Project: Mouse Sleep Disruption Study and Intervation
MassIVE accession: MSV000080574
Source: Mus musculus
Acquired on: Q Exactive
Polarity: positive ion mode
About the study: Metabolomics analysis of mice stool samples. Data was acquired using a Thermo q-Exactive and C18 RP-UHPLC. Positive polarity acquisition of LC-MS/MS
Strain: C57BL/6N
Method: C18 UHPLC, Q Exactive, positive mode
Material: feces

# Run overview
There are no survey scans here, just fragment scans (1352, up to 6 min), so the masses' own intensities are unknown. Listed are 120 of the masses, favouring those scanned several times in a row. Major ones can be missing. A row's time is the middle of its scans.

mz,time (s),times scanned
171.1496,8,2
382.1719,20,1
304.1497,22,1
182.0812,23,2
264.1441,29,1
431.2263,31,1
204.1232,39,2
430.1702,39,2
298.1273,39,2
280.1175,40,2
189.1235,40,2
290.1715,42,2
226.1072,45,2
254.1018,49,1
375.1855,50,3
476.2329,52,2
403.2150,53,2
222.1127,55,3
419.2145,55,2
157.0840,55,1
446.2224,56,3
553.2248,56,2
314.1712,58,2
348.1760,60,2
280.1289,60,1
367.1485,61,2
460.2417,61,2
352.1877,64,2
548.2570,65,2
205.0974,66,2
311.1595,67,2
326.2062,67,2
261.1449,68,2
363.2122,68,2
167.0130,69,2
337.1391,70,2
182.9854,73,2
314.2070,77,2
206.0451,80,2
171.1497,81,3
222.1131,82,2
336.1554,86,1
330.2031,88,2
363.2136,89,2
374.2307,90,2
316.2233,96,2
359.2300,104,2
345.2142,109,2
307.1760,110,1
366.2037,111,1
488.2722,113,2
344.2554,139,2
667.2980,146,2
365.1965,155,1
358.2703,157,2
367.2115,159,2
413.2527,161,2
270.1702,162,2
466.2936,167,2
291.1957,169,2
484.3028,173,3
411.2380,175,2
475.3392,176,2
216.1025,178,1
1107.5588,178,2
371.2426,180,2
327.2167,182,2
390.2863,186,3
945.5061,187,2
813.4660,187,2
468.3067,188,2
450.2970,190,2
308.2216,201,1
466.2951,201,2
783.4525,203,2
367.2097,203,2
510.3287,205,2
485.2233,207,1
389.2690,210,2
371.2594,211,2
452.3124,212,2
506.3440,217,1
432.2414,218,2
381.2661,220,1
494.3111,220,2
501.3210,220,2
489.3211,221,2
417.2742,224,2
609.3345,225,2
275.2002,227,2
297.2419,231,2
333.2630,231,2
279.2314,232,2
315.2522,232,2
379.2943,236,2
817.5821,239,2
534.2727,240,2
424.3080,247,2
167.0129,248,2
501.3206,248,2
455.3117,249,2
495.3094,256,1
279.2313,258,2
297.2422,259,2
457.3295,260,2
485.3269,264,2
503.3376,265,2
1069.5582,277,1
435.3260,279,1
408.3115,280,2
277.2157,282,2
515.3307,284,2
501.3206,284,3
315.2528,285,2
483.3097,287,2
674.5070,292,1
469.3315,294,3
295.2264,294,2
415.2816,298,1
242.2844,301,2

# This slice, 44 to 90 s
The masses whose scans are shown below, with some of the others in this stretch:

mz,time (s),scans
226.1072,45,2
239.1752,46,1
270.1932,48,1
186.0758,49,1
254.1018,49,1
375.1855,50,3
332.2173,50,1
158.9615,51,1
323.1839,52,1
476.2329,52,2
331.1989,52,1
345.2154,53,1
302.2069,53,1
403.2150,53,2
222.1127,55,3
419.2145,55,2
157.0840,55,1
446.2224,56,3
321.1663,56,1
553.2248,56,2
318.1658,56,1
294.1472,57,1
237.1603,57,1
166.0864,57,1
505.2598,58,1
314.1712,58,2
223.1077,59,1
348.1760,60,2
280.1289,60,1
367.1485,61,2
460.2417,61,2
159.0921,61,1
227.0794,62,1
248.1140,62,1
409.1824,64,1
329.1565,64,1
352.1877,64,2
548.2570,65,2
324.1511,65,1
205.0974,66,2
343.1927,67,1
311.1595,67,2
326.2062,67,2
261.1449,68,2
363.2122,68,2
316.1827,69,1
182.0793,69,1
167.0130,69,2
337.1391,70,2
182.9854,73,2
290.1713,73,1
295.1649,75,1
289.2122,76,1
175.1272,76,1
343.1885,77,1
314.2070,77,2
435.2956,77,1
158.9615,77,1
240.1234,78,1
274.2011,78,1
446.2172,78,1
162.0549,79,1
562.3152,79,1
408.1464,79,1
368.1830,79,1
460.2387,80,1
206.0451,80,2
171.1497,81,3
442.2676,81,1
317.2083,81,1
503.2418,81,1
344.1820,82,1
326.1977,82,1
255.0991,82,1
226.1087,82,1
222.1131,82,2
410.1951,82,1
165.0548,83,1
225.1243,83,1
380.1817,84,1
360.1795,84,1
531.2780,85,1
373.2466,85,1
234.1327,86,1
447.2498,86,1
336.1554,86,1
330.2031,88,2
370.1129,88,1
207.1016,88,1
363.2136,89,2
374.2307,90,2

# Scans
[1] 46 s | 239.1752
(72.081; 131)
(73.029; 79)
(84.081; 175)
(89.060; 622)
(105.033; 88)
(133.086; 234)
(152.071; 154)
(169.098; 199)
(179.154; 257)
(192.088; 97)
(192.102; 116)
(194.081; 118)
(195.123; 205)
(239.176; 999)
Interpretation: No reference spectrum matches. Formula: undetermined. Losses from the precursor: C2H4O2 to 179.154. Small ions: 89.060 C4H9O2+, 84.081 C5H10N+, 73.029 C3H5O2+, 72.081 C4H10N+.

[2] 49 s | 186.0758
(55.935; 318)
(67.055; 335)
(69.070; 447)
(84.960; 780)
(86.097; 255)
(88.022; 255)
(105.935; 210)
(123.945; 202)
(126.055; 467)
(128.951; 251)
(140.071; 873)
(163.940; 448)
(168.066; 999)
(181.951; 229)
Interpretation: Likely formula C8H11NO4 ([M+H]+, ion C8H12NO4+). Estimated probability 0.84.
Annotated peaks:
- m/z 168.066 C8H10NO3+
- m/z 140.071 C7H10NO2+
- m/z 126.055 C6H8NO2+
- m/z 86.097 C5H12N+
- m/z 69.070 C5H9+
- m/z 67.055 C5H7+

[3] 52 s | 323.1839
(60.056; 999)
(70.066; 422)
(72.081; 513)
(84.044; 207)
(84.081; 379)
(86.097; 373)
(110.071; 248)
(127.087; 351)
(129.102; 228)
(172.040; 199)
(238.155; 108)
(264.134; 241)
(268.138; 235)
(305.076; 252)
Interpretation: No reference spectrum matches. Formula: undetermined. Small ions: 86.097 C5H12N+, 84.081 C5H10N+, 84.044 C4H6NO+, 72.081 C4H10N+, 70.066 C4H8N+.

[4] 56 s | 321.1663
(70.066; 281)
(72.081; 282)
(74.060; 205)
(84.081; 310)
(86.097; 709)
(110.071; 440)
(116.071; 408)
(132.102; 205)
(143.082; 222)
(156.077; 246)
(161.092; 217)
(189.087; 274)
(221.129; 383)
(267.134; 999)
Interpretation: Likely formula C13H24N2O7 ([M+H]+, ion C13H25N2O7+). This scan alone may not settle the call. Estimated probability 0.87.
Annotated peaks:
- m/z 267.134 C13H19N2O4+
- m/z 221.129 C12H17N2O2+
- m/z 189.087 C7H13N2O4+
- m/z 161.092 C6H13N2O3+
- m/z 143.082 C6H11N2O2+
- m/z 132.102 C6H14NO2+
- m/z 116.071 C5H10NO2+
- m/z 86.097 C5H12N+
- m/z 84.081 C5H10N+
- m/z 74.060 C3H8NO+
- m/z 72.081 C4H10N+
- m/z 70.066 C4H8N+

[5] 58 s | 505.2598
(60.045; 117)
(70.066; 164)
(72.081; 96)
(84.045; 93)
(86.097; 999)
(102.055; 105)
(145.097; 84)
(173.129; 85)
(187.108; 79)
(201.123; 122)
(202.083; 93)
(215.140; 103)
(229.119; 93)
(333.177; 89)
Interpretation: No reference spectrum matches. Formula: undetermined. Small ions: 102.055 C4H8NO2+, 86.097 C5H12N+, 84.045 C4H6NO+, 72.081 C4H10N+, 70.066 C4H8N+, 60.045 C2H6NO+.

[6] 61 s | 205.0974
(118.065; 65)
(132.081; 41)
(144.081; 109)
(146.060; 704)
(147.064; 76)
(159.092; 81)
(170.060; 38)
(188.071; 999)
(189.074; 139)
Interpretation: Tryptophan, C11H12N2O2, [M+H]+, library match (level 2). SMILES NC(Cc1c[nH]c2ccccc12)C(=O)O Alternative with the same formula: O=C(O)CNCc1c[nH]c2ccccc12. Class: Organoheterocyclic compounds / Indoles and derivatives.
Annotated peaks:
- m/z 188.071 C11H10NO2+
- m/z 170.060 C11H8NO+
- m/z 159.092 C10H11N2+
- m/z 146.060 C9H8NO+
- m/z 144.081 C10H10N+
- m/z 132.081 C9H10N+
- m/z 118.065 C8H8N+

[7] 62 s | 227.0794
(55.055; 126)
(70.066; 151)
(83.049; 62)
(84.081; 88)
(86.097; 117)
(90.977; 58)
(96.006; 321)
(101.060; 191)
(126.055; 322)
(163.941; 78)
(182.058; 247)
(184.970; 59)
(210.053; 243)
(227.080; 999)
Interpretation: Appears at about the same time as scan 6, and together they fit one molecule, C11H12N2O2, as [M+H]+ there and [M+Na]+ here. Likely Tryptophan, NC(Cc1c[nH]c2ccccc12)C(=O)O (C11H12N2O2, [M+Na]+). Estimated probability 0.79.
Annotated peaks:
- m/z 227.080 C11H12N2NaO2+ precursor
- m/z 210.053 C11H9NNaO2+
- m/z 182.058 C10H9NNaO+
- m/z 126.055 C6H8NO2+
- m/z 101.060 C5H9O2+
- m/z 96.006 C2H3NNaO2+
- m/z 84.081 C5H10N+
- m/z 83.049 C5H7O+
- m/z 70.066 C4H8N+
- m/z 55.055 C4H7+
Ranked candidates for C11H12N2O2 [M+Na]+:
- Tryptophan, NC(Cc1c[nH]c2ccccc12)C(=O)O, p=0.79
- Isotryptophan, NC(Cc1cc2ccccc2[nH]1)C(=O)O, p=0.04
- none of these, p=0.17

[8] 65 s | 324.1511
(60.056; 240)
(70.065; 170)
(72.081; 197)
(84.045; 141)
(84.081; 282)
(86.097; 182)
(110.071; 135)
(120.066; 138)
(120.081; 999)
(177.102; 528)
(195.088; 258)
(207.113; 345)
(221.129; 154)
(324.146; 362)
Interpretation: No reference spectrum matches. Formula: undetermined. Small ions: 120.081 C8H10N+, 120.066 C4H10NO3+, 86.097 C5H12N+, 84.081 C5H10N+, 84.045 C4H6NO+, 72.081 C4H10N+, 70.065 C4H8N+.

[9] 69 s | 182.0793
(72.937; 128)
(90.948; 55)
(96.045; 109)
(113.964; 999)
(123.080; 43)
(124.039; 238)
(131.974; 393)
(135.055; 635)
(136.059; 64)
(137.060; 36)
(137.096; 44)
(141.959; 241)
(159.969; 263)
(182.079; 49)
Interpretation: The ion is C7H13NNaO3+. This ion alone may not settle the call. Some main peaks are unassigned, so the spectrum may be mixed.

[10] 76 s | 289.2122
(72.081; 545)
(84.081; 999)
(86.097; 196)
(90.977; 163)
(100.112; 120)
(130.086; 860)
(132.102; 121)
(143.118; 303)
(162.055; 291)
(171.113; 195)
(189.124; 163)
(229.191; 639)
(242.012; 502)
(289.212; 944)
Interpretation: Likely formula C14H28N2O4 ([M+H]+, ion C14H29N2O4+). Estimated probability 0.95.
Annotated peaks:
- m/z 289.212 C14H29N2O4+ precursor
- m/z 229.191 C12H25N2O2+
- m/z 189.124 C8H17N2O3+
- m/z 171.113 C8H15N2O2+
- m/z 143.118 C7H15N2O+
- m/z 132.102 C6H14NO2+
- m/z 130.086 C6H12NO2+
- m/z 100.112 C6H14N+
- m/z 86.097 C5H12N+
- m/z 84.081 C5H10N+
- m/z 72.081 C4H10N+

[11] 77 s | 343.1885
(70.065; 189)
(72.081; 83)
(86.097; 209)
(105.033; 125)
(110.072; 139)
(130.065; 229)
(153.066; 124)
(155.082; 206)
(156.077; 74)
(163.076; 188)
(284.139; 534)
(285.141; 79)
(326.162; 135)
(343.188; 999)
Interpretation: Likely formula C17H22N6O2 ([M+H]+, ion C17H23N6O2+). Estimated probability 0.90.
Annotated peaks:
- m/z 343.188 C17H23N6O2+ precursor
- m/z 326.162 C17H20N5O2+
- m/z 284.139 C16H18N3O2+
- m/z 163.076 C10H11O2+
- m/z 156.077 C6H10N3O2+
- m/z 155.082 C7H11N2O2+
- m/z 153.066 C7H9N2O2+
- m/z 130.065 C9H8N+
- m/z 110.072 C5H8N3+
- m/z 105.033 C7H5O+
- m/z 86.097 C5H12N+
- m/z 72.081 C4H10N+
- m/z 70.065 C4H8N+
Ranked candidates for C17H22N6O2 [M+H]+:
- NC(N)=NCCCC1NC(=O)C(Cc2c[nH]c3ccccc23)NC1=O, p=0.50
- none of these, p=0.50

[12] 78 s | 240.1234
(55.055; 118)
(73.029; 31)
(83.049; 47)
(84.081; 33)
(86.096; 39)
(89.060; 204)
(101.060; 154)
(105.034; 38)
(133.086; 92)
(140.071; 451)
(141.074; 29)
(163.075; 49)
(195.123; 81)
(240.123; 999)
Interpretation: The ion is C12H18NO4+. Estimated probability 0.94.
Annotated peaks:
- m/z 240.123 C12H18NO4+ precursor
- m/z 163.075 C10H11O2+
- m/z 140.071 C7H10NO2+
- m/z 133.086 C6H13O3+
- m/z 105.034 C7H5O+
- m/z 101.060 C5H9O2+
- m/z 89.060 C4H9O2+
- m/z 86.096 C5H12N+
- m/z 84.081 C5H10N+
- m/z 83.049 C5H7O+
- m/z 73.029 C3H5O2+
- m/z 55.055 C4H7+

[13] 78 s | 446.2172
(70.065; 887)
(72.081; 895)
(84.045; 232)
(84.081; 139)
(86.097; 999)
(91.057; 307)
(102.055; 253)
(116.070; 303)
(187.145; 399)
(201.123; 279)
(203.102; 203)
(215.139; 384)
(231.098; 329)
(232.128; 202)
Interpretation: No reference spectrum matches. Formula: undetermined. Small ions: 116.070 C5H10NO2+, 102.055 C4H8NO2+, 86.097 C5H12N+, 84.081 C5H10N+, 84.045 C4H6NO+, 72.081 C4H10N+, 70.065 C4H8N+.

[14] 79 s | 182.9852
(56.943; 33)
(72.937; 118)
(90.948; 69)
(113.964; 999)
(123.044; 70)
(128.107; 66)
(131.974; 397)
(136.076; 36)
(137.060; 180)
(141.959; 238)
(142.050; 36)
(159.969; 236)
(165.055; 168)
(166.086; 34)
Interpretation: Likely inorganic or metal-containing ion. Estimated probability 0.80.

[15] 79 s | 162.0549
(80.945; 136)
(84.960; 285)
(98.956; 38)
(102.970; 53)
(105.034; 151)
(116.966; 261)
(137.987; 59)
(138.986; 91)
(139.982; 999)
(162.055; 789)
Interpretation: Likely magnesium adduct ion: MgC3H12N3OS+. Estimated probability 0.56.

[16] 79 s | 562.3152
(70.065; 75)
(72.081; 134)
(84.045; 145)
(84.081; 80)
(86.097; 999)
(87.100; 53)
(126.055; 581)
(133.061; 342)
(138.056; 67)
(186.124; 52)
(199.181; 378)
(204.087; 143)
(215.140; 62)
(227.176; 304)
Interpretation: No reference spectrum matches. Formula: undetermined. Small ions: 138.056 C7H8NO2+, 86.097 C5H12N+, 84.081 C5H10N+, 84.045 C4H6NO+, 72.081 C4H10N+, 70.065 C4H8N+.

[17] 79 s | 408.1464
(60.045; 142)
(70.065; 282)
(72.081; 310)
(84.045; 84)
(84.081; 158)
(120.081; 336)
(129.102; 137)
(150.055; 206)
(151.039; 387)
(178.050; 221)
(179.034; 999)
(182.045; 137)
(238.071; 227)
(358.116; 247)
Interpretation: Likely formula C16H25NO11 ([M+H]+, ion C16H26NO11+). Estimated probability 0.87. Class: Organooxygen compounds.
Annotated peaks:
- m/z 182.045 C8H8NO4+
- m/z 179.034 C9H7O4+
- m/z 178.050 C9H8NO3+
- m/z 151.039 C8H7O3+
- m/z 150.055 C8H8NO2+
- m/z 120.081 C8H10N+
- m/z 84.081 C5H10N+
- m/z 84.045 C4H6NO+
- m/z 72.081 C4H10N+
- m/z 70.065 C4H8N+
- m/z 60.045 C2H6NO+
Ranked candidates for C16H25NO11 [M+H]+:
- COC1(C(=O)O)CC(O)C(NC(C)=O)C(C(OC(C)=O)C(O)COC(C)=O)O1 (in silico), p=0.08
- COC1(C(=O)O)CC(OC(C)=O)C(NC(C)=O)C(C(O)C(O)COC(C)=O)O1, p=0.04
- none of these, p=0.88

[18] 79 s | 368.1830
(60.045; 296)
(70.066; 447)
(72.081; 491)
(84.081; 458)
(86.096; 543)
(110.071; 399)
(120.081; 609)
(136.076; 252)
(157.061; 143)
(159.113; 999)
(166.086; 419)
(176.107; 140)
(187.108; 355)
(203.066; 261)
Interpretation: [M+H]+ of C17H25N3O6; a weak lead is Ser-Val-Tyr, CC(C)C(NC(=O)C(N)CO)C(=O)NC(Cc1ccc(O)cc1)C(=O)O or something close to it. Estimated probability 0.52.
Annotated peaks:
- m/z 203.066 C7H11N2O5+
- m/z 187.108 C8H15N2O3+
- m/z 176.107 C11H14NO+
- m/z 166.086 C9H12NO2+
- m/z 159.113 C7H15N2O2+
- m/z 157.061 C6H9N2O3+
- m/z 136.076 C8H10NO+
- m/z 120.081 C8H10N+
- m/z 110.071 C5H8N3+
- m/z 86.096 C5H12N+
- m/z 84.081 C5H10N+
- m/z 72.081 C4H10N+
- m/z 70.066 C4H8N+
- m/z 60.045 C2H6NO+
Ranked candidates for C17H25N3O6 [M+H]+:
- Ser-Val-Tyr, CC(C)C(NC(=O)C(N)CO)C(=O)NC(Cc1ccc(O)cc1)C(=O)O, p=0.28
- Val-Ser-Tyr, CC(C)C(N)C(=O)NC(CO)C(=O)NC(Cc1ccc(O)cc1)C(=O)O, p=0.05
- none of these, p=0.67

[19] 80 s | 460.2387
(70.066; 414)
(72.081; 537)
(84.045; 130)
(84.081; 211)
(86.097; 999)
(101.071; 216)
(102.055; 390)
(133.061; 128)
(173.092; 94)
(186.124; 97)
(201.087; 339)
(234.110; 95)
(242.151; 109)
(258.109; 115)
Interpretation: Likely formula C19H33N5O8 ([M+H]+, ion C19H34N5O8+). Estimated probability 0.83.
Annotated peaks:
- m/z 258.109 C10H16N3O5+
- m/z 242.151 C11H20N3O3+
- m/z 234.110 C8H16N3O5+
- m/z 201.087 C8H13N2O4+
- m/z 186.124 C8H16N3O2+
- m/z 173.092 C7H13N2O3+
- m/z 133.061 C4H9N2O3+
- m/z 102.055 C4H8NO2+
- m/z 101.071 C4H9N2O+
- m/z 86.097 C5H12N+
- m/z 84.081 C5H10N+
- m/z 84.045 C4H6NO+
- m/z 72.081 C4H10N+
- m/z 70.066 C4H8N+

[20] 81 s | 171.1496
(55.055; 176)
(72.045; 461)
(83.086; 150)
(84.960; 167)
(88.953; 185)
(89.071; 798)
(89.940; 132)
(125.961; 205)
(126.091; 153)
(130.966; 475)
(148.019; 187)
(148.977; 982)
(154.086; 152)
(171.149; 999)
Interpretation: Likely formula C9H18N2O ([M+H]+, ion C9H19N2O+).

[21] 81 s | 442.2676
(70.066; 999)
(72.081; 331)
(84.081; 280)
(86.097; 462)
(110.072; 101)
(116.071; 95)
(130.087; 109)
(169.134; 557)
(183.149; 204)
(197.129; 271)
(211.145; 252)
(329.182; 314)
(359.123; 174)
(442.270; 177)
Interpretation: Likely formula C20H35N5O6 ([M+H]+, ion C20H36N5O6+). Estimated probability 0.96.
Annotated peaks:
- m/z 442.270 C20H36N5O6+ precursor
- m/z 329.182 C14H25N4O5+
- m/z 211.145 C11H19N2O2+
- m/z 197.129 C10H17N2O2+
- m/z 183.149 C10H19N2O+
- m/z 169.134 C9H17N2O+
- m/z 130.087 C6H12NO2+
- m/z 116.071 C5H10NO2+
- m/z 110.072 C5H8N3+
- m/z 86.097 C5H12N+
- m/z 84.081 C5H10N+
- m/z 72.081 C4H10N+
- m/z 70.066 C4H8N+
Ranked candidates for C20H35N5O6 [M+H]+:
- CCC(C)C(N)C(=O)N1CCCC1C(=O)NC(C(=O)NC(CC(N)=O)C(=O)O)C(C)C (in silico), p=0.06
- CC(C)CC(N)C(=O)N1CCCC1C(=O)NC(C(=O)NC(CC(N)=O)C(=O)O)C(C)C (in silico), p=0.06
- none of these, p=0.88

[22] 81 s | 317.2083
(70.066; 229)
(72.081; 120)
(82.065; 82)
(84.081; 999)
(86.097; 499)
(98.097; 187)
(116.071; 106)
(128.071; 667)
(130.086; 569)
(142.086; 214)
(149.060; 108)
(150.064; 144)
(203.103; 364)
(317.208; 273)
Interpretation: Likely formula C15H28N2O5 ([M+H]+, ion C15H29N2O5+). Estimated probability 0.84. Class: Carboxylic acids and derivatives.
Annotated peaks:
- m/z 317.208 C15H29N2O5+ precursor
- m/z 203.103 C8H15N2O4+
- m/z 149.060 C9H9O2+
- m/z 142.086 C7H12NO2+
- m/z 130.086 C6H12NO2+
- m/z 128.071 C6H10NO2+
- m/z 116.071 C5H10NO2+
- m/z 98.097 C6H12N+
- m/z 86.097 C5H12N+
- m/z 84.081 C5H10N+
- m/z 82.065 C5H8N+
- m/z 72.081 C4H10N+
- m/z 70.066 C4H8N+

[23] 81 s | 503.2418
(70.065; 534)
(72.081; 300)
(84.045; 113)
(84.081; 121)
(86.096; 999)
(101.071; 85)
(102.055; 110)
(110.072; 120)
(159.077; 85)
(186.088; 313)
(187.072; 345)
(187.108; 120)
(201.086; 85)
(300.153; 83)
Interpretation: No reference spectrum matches. Candidate ion formulas, none certain: C27H36KN4O3+ 0.59. If right, neutral C27H36N4O3, [M+K]+. Assuming C27H36KN4O3+: assigned ions: 187.108 C8H15N2O3+, 186.088 C7H12N3O3+, 159.077 C6H11N2O3+, 110.072 C5H8N3+, 102.055 C4H8NO2+, 101.071 C4H9N2O+, 86.096 C5H12N+, 84.081 C5H10N+, 84.045 C4H6NO+, 72.081 C4H10N+, 70.065 C4H8N+.

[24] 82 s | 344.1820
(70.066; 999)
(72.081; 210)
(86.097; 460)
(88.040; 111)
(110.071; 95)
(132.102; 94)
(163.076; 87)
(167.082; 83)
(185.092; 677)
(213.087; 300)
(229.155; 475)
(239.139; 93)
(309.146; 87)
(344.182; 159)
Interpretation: [M+H]+ of C15H25N3O6; a weak lead is Asp-Pro-Ile, CCC(C)C(NC(=O)C1CCCN1C(=O)C(N)CC(=O)O)C(=O)O or something close to it. Estimated probability 0.52.
Annotated peaks:
- m/z 344.182 C15H26N3O6+ precursor
- m/z 309.146 C15H21N2O5+
- m/z 239.139 C12H19N2O3+
- m/z 229.155 C11H21N2O3+
- m/z 213.087 C9H13N2O4+
- m/z 185.092 C8H13N2O3+
- m/z 167.082 C8H11N2O2+
- m/z 163.076 C10H11O2+
- m/z 132.102 C6H14NO2+
- m/z 110.071 C5H8N3+
- m/z 88.040 C3H6NO2+
- m/z 86.097 C5H12N+
- m/z 72.081 C4H10N+
- m/z 70.066 C4H8N+
Ranked candidates for C15H25N3O6 [M+H]+:
- Asp-Pro-Ile, CCC(C)C(NC(=O)C1CCCN1C(=O)C(N)CC(=O)O)C(=O)O, p=0.24
- Asp-Pro-Leu, CC(C)CC(NC(=O)C1CCCN1C(=O)C(N)CC(=O)O)C(=O)O, p=0.16
- none of these, p=0.60

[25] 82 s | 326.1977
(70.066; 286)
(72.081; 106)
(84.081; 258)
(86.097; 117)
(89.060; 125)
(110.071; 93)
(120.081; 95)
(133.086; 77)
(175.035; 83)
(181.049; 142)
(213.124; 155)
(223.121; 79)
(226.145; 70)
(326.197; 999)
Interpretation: Tentative composition C17H28NO5+. This spectrum alone may not be enough to confirm it. Estimated probability 0.56.
Annotated peaks:
- m/z 326.197 C17H28NO5+ precursor
- m/z 226.145 C12H20NO3+
- m/z 223.121 C12H17NO3+•
- m/z 181.049 C9H9O4+
- m/z 120.081 C8H10N+
- m/z 86.097 C5H12N+
- m/z 84.081 C5H10N+
- m/z 72.081 C4H10N+
- m/z 70.066 C4H8N+

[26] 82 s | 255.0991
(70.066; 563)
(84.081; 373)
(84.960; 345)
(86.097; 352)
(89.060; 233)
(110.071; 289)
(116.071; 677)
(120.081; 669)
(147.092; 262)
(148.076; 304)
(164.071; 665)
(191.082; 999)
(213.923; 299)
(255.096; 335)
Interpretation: The ion is C11H15N2O5+. Estimated probability 0.99. Class: Carboxylic acids and derivatives.
Annotated peaks:
- m/z 255.096 C11H15N2O5+ precursor
- m/z 191.082 C10H11N2O2+
- m/z 164.071 C9H10NO2+
- m/z 148.076 C9H10NO+
- m/z 147.092 C9H11N2+
- m/z 120.081 C8H10N+
- m/z 116.071 C5H10NO2+
- m/z 89.060 C4H9O2+
- m/z 86.097 C5H12N+
- m/z 84.081 C5H10N+
- m/z 70.066 C4H8N+

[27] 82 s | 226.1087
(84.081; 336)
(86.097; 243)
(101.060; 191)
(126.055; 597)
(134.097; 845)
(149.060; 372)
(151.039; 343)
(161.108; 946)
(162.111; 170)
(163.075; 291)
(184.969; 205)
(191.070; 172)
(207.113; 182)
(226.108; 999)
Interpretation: Likely formula C11H15NO4 ([M+H]+, ion C11H16NO4+). Estimated probability 0.74.
Annotated peaks:
- m/z 226.108 C11H16NO4+ precursor
- m/z 191.070 C11H11O3+
- m/z 163.075 C10H11O2+
- m/z 151.039 C8H7O3+
- m/z 149.060 C9H9O2+
- m/z 134.097 C9H12N+
- m/z 126.055 C6H8NO2+
- m/z 101.060 C5H9O2+
- m/z 86.097 C5H12N+
- m/z 84.081 C5H10N+
Ranked candidates for C11H15NO4 [M+H]+:
- 5-(3-hydroxy-2-methyl-4-oxo-1-pyridinyl)pentanoic acid, Cc1c(O)c(=O)ccn1CCCCC(=O)O, p=0.15
- none of these, p=0.85

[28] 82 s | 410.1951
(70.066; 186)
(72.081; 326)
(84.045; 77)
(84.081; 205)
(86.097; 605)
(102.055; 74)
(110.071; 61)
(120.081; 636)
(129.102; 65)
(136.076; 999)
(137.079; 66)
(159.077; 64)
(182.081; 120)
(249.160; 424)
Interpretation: Likely formula C19H27N3O7 ([M+H]+, ion C19H28N3O7+). This scan alone may not settle the call. Estimated probability 0.84.
Annotated peaks:
- m/z 249.160 C14H21N2O2+
- m/z 182.081 C9H12NO3+
- m/z 159.077 C6H11N2O3+
- m/z 136.076 C8H10NO+
- m/z 129.102 C6H13N2O+
- m/z 120.081 C8H10N+
- m/z 110.071 C5H8N3+
- m/z 102.055 C4H8NO2+
- m/z 86.097 C5H12N+
- m/z 84.081 C5H10N+
- m/z 84.045 C4H6NO+
- m/z 72.081 C4H10N+
- m/z 70.066 C4H8N+
Ranked candidates for C19H27N3O7 [M+H]+:
- Val-Glu-Tyr, CC(C)C(N)C(=O)NC(CCC(=O)O)C(=O)NC(Cc1ccc(O)cc1)C(=O)O, p=0.12
- Glu-Val-Tyr, CC(C)C(NC(=O)C(N)CCC(=O)O)C(=O)NC(Cc1ccc(O)cc1)C(=O)O, p=0.07
- none of these, p=0.81

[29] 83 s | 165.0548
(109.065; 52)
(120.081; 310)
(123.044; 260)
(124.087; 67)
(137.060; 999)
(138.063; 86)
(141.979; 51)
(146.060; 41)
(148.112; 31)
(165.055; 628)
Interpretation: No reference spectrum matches. Formula: undetermined. Losses from the precursor: CO to 137.060, C2H2O to 123.044.

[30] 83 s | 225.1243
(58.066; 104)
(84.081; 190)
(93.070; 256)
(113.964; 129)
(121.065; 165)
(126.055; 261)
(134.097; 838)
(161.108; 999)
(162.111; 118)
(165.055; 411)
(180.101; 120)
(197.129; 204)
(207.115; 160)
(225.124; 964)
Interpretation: Likely formula C11H16N2O3 ([M+H]+, ion C11H17N2O3+). Estimated probability 0.78. Class: Carboxylic acids and derivatives.
Annotated peaks:
- m/z 225.124 C11H17N2O3+ precursor
- m/z 197.129 C10H17N2O2+
- m/z 180.101 C10H14NO2+
- m/z 165.055 C9H9O3+
- m/z 161.108 C10H13N2+
- m/z 134.097 C9H12N+
- m/z 126.055 C6H8NO2+
- m/z 121.065 C8H9O+
- m/z 93.070 C7H9+
- m/z 84.081 C5H10N+
- m/z 58.066 C3H8N+
Ranked candidates for C11H16N2O3 [M+H]+:
- 2-amino-6-(2-formylpyrrol-1-yl)hexanoic acid, NC(CCCCn1cccc1C=O)C(=O)O, p=0.20
- O=CNC(CCCCn1cccc1)C(=O)O (in silico), p=0.05
- none of these, p=0.75

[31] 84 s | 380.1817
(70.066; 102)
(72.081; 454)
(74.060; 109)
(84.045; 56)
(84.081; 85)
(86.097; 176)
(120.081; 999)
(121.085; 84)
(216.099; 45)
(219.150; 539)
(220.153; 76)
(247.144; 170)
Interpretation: [M+H]+ of C18H25N3O6; a weak lead is Val-Phe-Asp, CC(C)C(N)C(=O)NC(Cc1ccccc1)C(=O)NC(CC(=O)O)C(=O)O or something close to it. Estimated probability 0.61. Class: Polypeptides.
Annotated peaks:
- m/z 247.144 C14H19N2O2+
- m/z 219.150 C13H19N2O+
- m/z 216.099 C8H14N3O4+
- m/z 120.081 C8H10N+
- m/z 86.097 C5H12N+
- m/z 84.081 C5H10N+
- m/z 84.045 C4H6NO+
- m/z 74.060 C3H8NO+
- m/z 72.081 C4H10N+
- m/z 70.066 C4H8N+

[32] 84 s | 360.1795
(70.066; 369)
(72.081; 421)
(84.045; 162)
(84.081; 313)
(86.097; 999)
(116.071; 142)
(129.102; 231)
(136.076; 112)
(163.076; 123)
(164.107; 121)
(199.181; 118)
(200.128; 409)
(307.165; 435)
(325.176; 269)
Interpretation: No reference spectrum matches. Formula: undetermined. Small ions: 116.071 C5H10NO2+, 86.097 C5H12N+, 84.081 C5H10N+, 84.045 C4H6NO+, 72.081 C4H10N+, 70.066 C4H8N+.

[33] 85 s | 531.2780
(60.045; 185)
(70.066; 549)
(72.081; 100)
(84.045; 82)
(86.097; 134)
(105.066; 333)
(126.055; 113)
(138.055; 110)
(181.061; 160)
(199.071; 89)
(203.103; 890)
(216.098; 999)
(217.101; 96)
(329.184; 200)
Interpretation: Likely formula C22H38N6O9 ([M+H]+, ion C22H39N6O9+). Estimated probability 0.93. Class: Polypeptides.
Annotated peaks:
- m/z 329.184 C14H25N4O5+
- m/z 216.098 C8H14N3O4+
- m/z 199.071 C8H11N2O4+
- m/z 181.061 C8H9N2O3+
- m/z 138.055 C7H8NO2+
- m/z 126.055 C6H8NO2+
- m/z 105.066 C3H9N2O2+
- m/z 86.097 C5H12N+
- m/z 84.045 C4H6NO+
- m/z 72.081 C4H10N+
- m/z 70.066 C4H8N+
- m/z 60.045 C2H6NO+

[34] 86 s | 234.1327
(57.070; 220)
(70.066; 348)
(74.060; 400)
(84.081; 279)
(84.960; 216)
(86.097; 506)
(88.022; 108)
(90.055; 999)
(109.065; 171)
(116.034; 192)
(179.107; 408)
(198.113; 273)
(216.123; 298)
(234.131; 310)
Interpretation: Likely formula C10H19NO5 ([M+H]+, ion C10H20NO5+). Estimated probability 0.95.
Annotated peaks:
- m/z 234.131 C10H20NO5+ precursor
- m/z 216.123 C10H18NO4+
- m/z 198.113 C10H16NO3+
- m/z 116.034 C4H6NO3+
- m/z 109.065 C7H9O+
- m/z 90.055 C3H8NO2+
- m/z 86.097 C5H12N+
- m/z 84.081 C5H10N+
- m/z 74.060 C3H8NO+
- m/z 70.066 C4H8N+
- m/z 57.070 C4H9+
Ranked candidates for C10H19NO5 [M+H]+:
- CC(O)C(C)(C)C(O)C(=O)NCCC(=O)O, p=0.36
- none of these, p=0.64

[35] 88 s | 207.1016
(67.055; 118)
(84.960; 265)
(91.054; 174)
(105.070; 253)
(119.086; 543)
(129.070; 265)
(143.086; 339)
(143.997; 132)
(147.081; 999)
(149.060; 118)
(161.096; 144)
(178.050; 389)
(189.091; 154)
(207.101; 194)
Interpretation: The ion is C12H15O3+. Estimated probability 1.00.
Annotated peaks:
- m/z 207.101 C12H15O3+ precursor
- m/z 189.091 C12H13O2+
- m/z 161.096 C11H13O+
- m/z 149.060 C9H9O2+
- m/z 147.081 C10H11O+
- m/z 143.086 C11H11+
- m/z 129.070 C10H9+
- m/z 119.086 C9H11+
- m/z 105.070 C8H9+
- m/z 91.054 C7H7+
- m/z 67.055 C5H7+
Ranked candidates for C12H14O3 [M+H]+:
- CC(=O)C=CC=CC=CC1CCC(=O)O1 (in silico), p=0.06
- 1,5,5a,6,7,8a,9,9a-octahydroazuleno[6,7-b]furan-2,8-dione, O=C1CC2CC3C(=O)CCC3CC=C2O1, p=0.06
- none of these, p=0.88

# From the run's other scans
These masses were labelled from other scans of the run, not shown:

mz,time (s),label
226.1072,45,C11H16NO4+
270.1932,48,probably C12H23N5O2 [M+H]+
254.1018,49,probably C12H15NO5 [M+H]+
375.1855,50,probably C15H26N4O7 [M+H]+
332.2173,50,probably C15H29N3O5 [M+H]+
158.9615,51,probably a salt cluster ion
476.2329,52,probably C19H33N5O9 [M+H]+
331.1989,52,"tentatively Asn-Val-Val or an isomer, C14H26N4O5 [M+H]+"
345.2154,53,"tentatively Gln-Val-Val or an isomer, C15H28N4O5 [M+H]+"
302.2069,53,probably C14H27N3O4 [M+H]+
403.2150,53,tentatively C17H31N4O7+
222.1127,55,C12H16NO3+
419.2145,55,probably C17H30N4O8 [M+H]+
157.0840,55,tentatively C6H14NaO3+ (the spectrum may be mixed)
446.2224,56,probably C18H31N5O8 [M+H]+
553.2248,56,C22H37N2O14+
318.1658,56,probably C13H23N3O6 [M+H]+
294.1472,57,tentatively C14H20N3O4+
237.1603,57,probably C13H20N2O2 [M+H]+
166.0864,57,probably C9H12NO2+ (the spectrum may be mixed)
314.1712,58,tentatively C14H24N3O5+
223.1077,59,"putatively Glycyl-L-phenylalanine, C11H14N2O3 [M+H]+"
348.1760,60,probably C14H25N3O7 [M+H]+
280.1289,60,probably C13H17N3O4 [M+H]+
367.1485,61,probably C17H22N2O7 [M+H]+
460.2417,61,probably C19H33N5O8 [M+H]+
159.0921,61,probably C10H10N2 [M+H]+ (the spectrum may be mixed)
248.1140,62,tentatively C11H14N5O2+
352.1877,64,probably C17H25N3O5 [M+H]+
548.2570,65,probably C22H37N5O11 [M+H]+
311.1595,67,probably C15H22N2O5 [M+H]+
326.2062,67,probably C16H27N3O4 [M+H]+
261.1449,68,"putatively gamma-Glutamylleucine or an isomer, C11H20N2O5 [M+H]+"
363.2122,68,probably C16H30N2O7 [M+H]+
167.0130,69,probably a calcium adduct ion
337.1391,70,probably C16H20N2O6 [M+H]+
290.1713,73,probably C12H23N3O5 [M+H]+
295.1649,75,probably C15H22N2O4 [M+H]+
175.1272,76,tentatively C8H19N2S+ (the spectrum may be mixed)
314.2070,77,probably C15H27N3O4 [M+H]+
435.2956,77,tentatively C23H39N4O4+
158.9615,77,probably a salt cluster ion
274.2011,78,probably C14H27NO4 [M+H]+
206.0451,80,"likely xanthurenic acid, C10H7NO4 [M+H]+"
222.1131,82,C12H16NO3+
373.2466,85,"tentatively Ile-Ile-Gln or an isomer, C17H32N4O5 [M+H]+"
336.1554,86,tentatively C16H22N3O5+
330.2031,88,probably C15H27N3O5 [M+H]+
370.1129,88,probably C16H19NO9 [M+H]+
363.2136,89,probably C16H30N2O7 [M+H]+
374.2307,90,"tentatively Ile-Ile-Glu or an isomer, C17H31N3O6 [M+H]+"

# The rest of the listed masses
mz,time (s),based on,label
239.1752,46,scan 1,unknown
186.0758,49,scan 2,probably C8H11NO4 [M+H]+
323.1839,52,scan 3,unknown
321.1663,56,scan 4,probably C13H24N2O7 [M+H]+
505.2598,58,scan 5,unknown
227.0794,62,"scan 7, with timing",probably [M+Na]+ of the molecule that gives 205.0974 (putatively Tryptophan or an isomer)
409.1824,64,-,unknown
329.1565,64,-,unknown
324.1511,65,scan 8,unknown
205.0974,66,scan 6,"putatively Tryptophan or an isomer, C11H12N2O2 [M+H]+"
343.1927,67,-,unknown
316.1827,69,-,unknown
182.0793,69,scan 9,probably C7H13NNaO3+ (the spectrum may be mixed)
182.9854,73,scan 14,probably an inorganic or metal-containing ion
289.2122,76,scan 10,probably C14H28N2O4 [M+H]+
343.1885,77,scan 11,probably C17H22N6O2 [M+H]+
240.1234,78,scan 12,C12H18NO4+
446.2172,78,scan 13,unknown
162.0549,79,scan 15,probably a magnesium adduct ion
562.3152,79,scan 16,unknown
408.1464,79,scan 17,probably C16H25NO11 [M+H]+
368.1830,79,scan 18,"tentatively Ser-Val-Tyr or an isomer, C17H25N3O6 [M+H]+"
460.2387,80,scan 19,probably C19H33N5O8 [M+H]+
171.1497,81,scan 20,probably C9H18N2O [M+H]+
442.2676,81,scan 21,probably C20H35N5O6 [M+H]+
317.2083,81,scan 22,probably C15H28N2O5 [M+H]+
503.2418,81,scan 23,unknown
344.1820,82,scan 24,"tentatively Asp-Pro-Ile or an isomer, C15H25N3O6 [M+H]+"
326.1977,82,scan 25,tentatively C17H28NO5+
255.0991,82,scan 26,C11H15N2O5+
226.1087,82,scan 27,probably C11H15NO4 [M+H]+
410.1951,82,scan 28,probably C19H27N3O7 [M+H]+
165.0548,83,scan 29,unknown
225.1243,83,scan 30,probably C11H16N2O3 [M+H]+
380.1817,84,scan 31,"tentatively Val-Phe-Asp or an isomer, C18H25N3O6 [M+H]+"
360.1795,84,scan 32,unknown
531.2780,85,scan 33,probably C22H38N6O9 [M+H]+
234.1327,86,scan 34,probably C10H19NO5 [M+H]+
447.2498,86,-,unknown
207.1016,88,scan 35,C12H15O3+

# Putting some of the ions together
- At 66 s, 2 masses probably come from one molecule, putatively Tryptophan or an isomer (C11H12N2O2): 205.0974 [M+H]+ and 227.0794 [M+Na]+.